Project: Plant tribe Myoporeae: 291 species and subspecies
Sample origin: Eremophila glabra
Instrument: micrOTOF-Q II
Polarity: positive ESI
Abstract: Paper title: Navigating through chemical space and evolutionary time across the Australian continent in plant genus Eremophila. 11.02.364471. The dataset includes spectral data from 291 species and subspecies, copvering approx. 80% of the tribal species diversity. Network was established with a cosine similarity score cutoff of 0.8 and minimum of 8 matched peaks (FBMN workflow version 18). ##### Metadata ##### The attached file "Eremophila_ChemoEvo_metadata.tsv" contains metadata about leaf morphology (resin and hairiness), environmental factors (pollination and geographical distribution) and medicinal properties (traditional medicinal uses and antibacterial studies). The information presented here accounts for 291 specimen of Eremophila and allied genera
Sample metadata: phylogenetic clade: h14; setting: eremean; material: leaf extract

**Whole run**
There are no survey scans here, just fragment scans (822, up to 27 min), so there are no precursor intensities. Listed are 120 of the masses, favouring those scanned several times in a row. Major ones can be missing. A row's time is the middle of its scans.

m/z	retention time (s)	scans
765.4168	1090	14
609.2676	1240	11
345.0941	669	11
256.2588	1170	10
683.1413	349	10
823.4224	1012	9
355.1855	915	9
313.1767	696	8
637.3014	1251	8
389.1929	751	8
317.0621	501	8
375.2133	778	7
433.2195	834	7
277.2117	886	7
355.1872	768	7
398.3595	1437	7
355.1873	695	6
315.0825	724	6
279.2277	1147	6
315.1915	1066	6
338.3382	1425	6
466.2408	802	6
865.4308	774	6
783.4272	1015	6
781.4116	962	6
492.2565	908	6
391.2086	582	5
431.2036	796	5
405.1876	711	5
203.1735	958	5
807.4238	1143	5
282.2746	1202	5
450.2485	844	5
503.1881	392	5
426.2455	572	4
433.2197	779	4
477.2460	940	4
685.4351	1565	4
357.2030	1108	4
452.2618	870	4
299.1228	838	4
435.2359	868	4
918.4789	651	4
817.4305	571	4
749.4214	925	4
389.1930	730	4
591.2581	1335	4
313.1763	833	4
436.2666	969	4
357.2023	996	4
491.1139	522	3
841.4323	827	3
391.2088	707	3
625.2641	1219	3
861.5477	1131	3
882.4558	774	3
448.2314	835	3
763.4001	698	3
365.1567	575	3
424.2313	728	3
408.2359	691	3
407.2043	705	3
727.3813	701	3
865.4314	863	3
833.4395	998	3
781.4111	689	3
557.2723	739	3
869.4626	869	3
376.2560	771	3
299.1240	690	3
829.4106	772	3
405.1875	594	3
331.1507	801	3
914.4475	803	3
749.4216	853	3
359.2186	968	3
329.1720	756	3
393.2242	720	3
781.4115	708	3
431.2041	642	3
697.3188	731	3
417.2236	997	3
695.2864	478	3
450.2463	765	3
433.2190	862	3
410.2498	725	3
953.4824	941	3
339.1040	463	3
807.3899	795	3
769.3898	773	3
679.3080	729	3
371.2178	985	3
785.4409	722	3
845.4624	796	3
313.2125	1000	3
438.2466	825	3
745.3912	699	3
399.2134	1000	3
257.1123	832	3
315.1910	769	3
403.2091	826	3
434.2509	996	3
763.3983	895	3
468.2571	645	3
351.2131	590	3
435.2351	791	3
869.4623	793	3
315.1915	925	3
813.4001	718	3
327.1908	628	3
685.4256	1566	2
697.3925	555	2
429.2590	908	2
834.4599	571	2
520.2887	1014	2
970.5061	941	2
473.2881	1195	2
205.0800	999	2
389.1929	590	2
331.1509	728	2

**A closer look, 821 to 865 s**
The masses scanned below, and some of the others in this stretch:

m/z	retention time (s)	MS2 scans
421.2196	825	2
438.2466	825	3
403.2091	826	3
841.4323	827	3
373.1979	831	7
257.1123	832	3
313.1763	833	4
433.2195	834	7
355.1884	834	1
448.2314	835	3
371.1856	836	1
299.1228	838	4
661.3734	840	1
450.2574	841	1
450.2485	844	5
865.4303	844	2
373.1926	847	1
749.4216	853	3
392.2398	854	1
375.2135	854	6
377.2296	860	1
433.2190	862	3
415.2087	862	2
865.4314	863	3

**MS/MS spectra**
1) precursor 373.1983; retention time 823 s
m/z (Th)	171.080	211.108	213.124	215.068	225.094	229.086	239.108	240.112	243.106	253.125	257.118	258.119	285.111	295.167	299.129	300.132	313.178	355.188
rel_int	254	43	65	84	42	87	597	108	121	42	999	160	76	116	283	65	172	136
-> Losses from the precursor: H2O to 355.188, C2H4O2 to 313.178. Best ion formula, uncertain: C22H29O5+. This scan alone may not settle the call. Confidence 0.72.

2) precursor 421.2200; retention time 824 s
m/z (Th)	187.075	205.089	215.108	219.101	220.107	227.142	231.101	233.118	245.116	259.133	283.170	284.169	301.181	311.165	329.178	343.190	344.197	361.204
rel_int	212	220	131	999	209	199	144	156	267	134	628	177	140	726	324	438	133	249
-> C23H33O7+; most likely C23H32O7 as [M+H]+. No structure assigned. Confidence 0.71.
Possible structures for C23H32O7 [M+H]+ (probability):
  COC(=O)c1cc(O)c2c(c1)C(C(CCCC(C)C(=O)O)COC(C)=O)CCC2C (in silico) 0.10
  none of these 0.90

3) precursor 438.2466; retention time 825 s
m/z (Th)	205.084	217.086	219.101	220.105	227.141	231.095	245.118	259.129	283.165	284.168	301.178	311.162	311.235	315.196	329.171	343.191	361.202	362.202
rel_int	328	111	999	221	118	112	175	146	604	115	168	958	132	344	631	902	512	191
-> Elutes with scan 2, and the two masses fit one molecule, C23H32O7, as [M+H]+ there and [M+NH4]+ here. The ion is then C23H36NO7+.

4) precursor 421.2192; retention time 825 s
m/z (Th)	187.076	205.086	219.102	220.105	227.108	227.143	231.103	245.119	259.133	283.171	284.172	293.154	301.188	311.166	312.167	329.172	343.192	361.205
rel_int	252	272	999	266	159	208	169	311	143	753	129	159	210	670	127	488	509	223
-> C23H33O7+; most likely C23H32O7 as [M+H]+. No structure assigned. Confidence 0.71.
Possible structures for C23H32O7 [M+H]+ (probability):
  COC(=O)c1cc(O)c2c(c1)C(C(CCCC(C)C(=O)O)COC(C)=O)CCC2C (in silico) 0.10
  none of these 0.90

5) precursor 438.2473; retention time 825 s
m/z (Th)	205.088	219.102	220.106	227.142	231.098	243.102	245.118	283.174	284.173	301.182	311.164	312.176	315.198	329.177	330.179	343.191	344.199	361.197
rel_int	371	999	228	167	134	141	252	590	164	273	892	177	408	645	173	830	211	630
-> Comes out with scan 2, and the two masses fit one molecule, C23H32O7, as [M+H]+ there and [M+NH4]+ here. So this ion is probably C23H36NO7+.

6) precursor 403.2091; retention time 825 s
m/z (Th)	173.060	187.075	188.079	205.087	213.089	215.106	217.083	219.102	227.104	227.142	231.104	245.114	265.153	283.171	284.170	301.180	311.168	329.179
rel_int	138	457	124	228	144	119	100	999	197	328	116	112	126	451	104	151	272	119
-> Comes out with scan 2, and together they fit one molecule, C23H32O7, as [M+H]+ there and [M+H-H2O]+ here. So this ion is probably C23H31O6+.

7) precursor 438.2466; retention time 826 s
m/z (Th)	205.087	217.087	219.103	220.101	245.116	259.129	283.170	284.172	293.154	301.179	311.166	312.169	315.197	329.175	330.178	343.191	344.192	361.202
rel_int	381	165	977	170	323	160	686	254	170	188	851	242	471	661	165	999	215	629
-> Comes out with scan 2, and the two masses fit one molecule, C23H32O7, as [M+H]+ there and [M+NH4]+ here. So this ion is probably C23H36NO7+.

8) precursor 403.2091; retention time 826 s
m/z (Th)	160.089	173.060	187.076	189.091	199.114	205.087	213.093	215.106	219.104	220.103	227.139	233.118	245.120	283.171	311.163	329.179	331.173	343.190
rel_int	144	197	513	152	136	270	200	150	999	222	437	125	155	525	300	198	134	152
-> Elutes with scan 2, and together they fit one molecule, C23H32O7, as [M+H]+ there and [M+H-H2O]+ here. That would make the ion C23H31O6+.

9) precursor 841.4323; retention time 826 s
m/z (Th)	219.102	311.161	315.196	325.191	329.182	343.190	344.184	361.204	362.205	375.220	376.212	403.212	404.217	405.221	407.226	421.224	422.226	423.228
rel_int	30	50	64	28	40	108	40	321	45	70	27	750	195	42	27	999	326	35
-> Appears at about the same time as scan 2, and the two masses fit one molecule, C23H32O7, as [M+H]+ there and [2M+H]+ here. That would make the ion C46H65O14+.

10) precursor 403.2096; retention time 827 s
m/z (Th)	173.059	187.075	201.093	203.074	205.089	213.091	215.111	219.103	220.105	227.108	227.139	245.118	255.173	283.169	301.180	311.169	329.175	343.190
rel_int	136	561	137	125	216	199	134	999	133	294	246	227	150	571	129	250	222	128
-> Elutes with scan 2, and the two masses fit one molecule, C23H32O7, as [M+H]+ there and [M+H-H2O]+ here. The ion is then C23H31O6+.

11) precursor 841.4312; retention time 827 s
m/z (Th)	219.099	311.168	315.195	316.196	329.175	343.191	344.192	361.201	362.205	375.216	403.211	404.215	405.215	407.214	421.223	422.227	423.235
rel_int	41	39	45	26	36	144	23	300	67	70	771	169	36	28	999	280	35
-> Elutes with scan 2, and together they fit one molecule, C23H32O7, as [M+H]+ there and [2M+H]+ here. The ion is then C46H65O14+.

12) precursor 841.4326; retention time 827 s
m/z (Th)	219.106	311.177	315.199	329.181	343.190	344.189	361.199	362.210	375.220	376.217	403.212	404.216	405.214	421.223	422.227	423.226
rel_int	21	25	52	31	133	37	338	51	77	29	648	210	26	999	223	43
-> Comes out with scan 2, and the two masses fit one molecule, C23H32O7, as [M+H]+ there and [2M+H]+ here. The ion is then C46H65O14+.

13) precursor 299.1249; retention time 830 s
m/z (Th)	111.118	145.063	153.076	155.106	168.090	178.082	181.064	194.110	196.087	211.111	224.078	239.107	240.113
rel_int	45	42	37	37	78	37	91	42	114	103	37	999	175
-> Losses from the precursor: C2H4O2 to 239.107. Best ion formula, uncertain: C18H19O4+. Confidence 0.56.

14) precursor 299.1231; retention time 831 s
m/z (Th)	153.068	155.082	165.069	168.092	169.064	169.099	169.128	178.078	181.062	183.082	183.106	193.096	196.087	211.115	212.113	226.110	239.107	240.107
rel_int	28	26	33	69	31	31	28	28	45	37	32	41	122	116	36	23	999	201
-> Best ion formula, uncertain: C18H19O4+. Confidence 0.56.

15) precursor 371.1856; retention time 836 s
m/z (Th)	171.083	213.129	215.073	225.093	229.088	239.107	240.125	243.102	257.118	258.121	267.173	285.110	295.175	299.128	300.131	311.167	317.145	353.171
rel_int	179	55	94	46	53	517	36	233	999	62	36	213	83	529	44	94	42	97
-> Best ion formula, uncertain: C22H27O5+. Confidence 0.60.

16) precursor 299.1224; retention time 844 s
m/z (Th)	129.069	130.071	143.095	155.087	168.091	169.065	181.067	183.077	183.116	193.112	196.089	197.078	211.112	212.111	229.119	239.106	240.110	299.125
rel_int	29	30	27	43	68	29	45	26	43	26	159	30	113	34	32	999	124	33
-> Best ion formula, uncertain: C18H19O4+. Confidence 0.56.

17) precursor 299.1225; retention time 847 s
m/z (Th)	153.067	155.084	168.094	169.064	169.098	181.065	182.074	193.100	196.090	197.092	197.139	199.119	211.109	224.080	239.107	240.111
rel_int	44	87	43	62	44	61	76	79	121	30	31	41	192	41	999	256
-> Best ion formula, uncertain: C18H19O4+. Confidence 0.56.

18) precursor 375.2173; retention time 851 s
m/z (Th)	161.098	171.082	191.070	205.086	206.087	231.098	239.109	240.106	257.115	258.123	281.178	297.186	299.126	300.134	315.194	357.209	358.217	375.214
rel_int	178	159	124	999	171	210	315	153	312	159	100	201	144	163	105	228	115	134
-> Losses from the precursor: H2O to 357.209. Best ion formula, uncertain: C22H31O5+. Confidence 0.82.
Possible structures for C22H30O5 [M+H]+ (probability):
  7-acetylhorminone, CC(=O)OC1CC2C(C)(C)CCCC2(C)C2=C1C(O)=C(C(C)C)C(=O)C2=O 0.14
  none of these 0.86

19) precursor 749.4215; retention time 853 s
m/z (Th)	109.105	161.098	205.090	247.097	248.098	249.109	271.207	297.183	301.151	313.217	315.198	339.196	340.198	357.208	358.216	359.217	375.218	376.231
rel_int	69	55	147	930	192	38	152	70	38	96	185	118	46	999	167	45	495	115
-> Composition C44H61O10+; not identified further. Confidence 0.94. Likely class: Prenol lipids.

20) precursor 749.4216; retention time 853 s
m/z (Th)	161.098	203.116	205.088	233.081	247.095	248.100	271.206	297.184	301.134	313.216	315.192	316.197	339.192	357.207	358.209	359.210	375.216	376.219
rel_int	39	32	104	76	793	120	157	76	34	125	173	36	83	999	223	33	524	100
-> Composition C44H61O10+; not identified further. Confidence 0.94. Likely class: Prenol lipids.

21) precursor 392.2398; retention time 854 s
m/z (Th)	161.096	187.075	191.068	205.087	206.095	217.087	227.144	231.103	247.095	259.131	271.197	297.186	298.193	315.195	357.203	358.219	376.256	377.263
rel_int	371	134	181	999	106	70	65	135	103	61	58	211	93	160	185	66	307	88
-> Losses from the precursor: H2O + NH3 to 357.203. Best ion formula, uncertain: C22H34NO5+. Confidence 0.63.

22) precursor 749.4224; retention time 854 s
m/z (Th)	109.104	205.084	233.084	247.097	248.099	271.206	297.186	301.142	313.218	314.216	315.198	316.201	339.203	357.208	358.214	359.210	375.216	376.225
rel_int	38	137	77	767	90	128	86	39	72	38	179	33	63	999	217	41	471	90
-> Composition C44H61O10+; not identified further. Confidence 0.94. Likely class: Prenol lipids.

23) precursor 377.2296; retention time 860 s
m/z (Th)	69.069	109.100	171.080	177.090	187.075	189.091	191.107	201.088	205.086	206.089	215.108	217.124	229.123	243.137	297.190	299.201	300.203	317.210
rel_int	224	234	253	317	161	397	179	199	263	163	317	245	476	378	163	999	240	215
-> Losses from the precursor: C2H4O2 to 317.210. Best ion formula, uncertain: C22H33O5+. Confidence 0.63.

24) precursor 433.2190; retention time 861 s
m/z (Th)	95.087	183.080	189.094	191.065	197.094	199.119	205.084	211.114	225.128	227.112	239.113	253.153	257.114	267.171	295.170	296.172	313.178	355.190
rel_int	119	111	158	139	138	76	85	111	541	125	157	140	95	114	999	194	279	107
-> Best ion formula, uncertain: C24H33O7+. This ion alone may not settle the call. Confidence 0.76.

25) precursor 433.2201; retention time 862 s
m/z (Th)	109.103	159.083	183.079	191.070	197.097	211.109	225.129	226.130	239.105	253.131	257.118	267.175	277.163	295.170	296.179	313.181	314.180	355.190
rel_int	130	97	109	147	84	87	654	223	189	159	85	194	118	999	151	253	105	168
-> Best ion formula, uncertain: C24H33O7+. This ion alone may not settle the call. Confidence 0.79.

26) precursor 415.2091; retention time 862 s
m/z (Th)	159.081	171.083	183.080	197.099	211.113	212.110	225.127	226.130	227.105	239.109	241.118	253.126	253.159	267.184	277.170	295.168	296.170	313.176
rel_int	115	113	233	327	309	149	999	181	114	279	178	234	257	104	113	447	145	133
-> Losses from the precursor: C6H10O5 to 253.159. Best ion formula, uncertain: C24H31O6+. Confidence 0.81.

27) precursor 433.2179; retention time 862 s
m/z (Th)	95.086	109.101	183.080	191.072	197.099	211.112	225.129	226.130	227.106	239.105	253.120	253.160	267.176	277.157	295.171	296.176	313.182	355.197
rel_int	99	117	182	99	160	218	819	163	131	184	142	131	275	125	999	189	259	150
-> Best ion formula, uncertain: C24H33O7+. This ion alone may not settle the call. Confidence 0.68.

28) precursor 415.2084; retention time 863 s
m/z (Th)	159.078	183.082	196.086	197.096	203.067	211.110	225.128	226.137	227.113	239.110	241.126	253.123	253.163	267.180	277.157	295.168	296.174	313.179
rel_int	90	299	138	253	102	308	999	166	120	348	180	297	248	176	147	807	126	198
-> Best ion formula, uncertain: C24H31O6+. Confidence 0.82.

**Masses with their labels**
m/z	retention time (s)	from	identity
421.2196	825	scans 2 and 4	probably C23H32O7 [M+H]+
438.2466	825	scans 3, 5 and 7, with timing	probably [M+NH4]+ of the molecule that gives 421.2196 (C23H32O7)
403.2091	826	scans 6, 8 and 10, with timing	probably [M+H-H2O]+ of the molecule that gives 421.2196 (C23H32O7)
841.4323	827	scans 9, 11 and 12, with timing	probably [2M+H]+ of the molecule that gives 421.2196 (C23H32O7)
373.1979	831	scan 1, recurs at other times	tentatively C22H29O5+ (perhaps background, or a peak's tail)
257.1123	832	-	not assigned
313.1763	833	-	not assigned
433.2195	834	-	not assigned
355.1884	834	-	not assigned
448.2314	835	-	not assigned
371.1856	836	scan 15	tentatively C22H27O5+
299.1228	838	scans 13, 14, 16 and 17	tentatively C18H19O4+
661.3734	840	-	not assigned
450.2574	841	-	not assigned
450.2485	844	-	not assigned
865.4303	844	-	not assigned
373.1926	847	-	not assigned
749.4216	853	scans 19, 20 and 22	C44H61O10+
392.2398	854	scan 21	tentatively C22H34NO5+
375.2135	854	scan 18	tentatively C22H31O5+
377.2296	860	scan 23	tentatively C22H33O5+
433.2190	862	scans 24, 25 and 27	tentatively C24H33O7+
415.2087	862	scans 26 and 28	tentatively C24H31O6+
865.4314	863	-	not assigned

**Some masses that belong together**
- At 825 s, 4 masses probably come from one molecule, C23H32O7: 421.2196 [M+H]+, 438.2466 [M+NH4]+, 403.2091 [M+H-H2O]+ and 841.4323 [2M+H]+.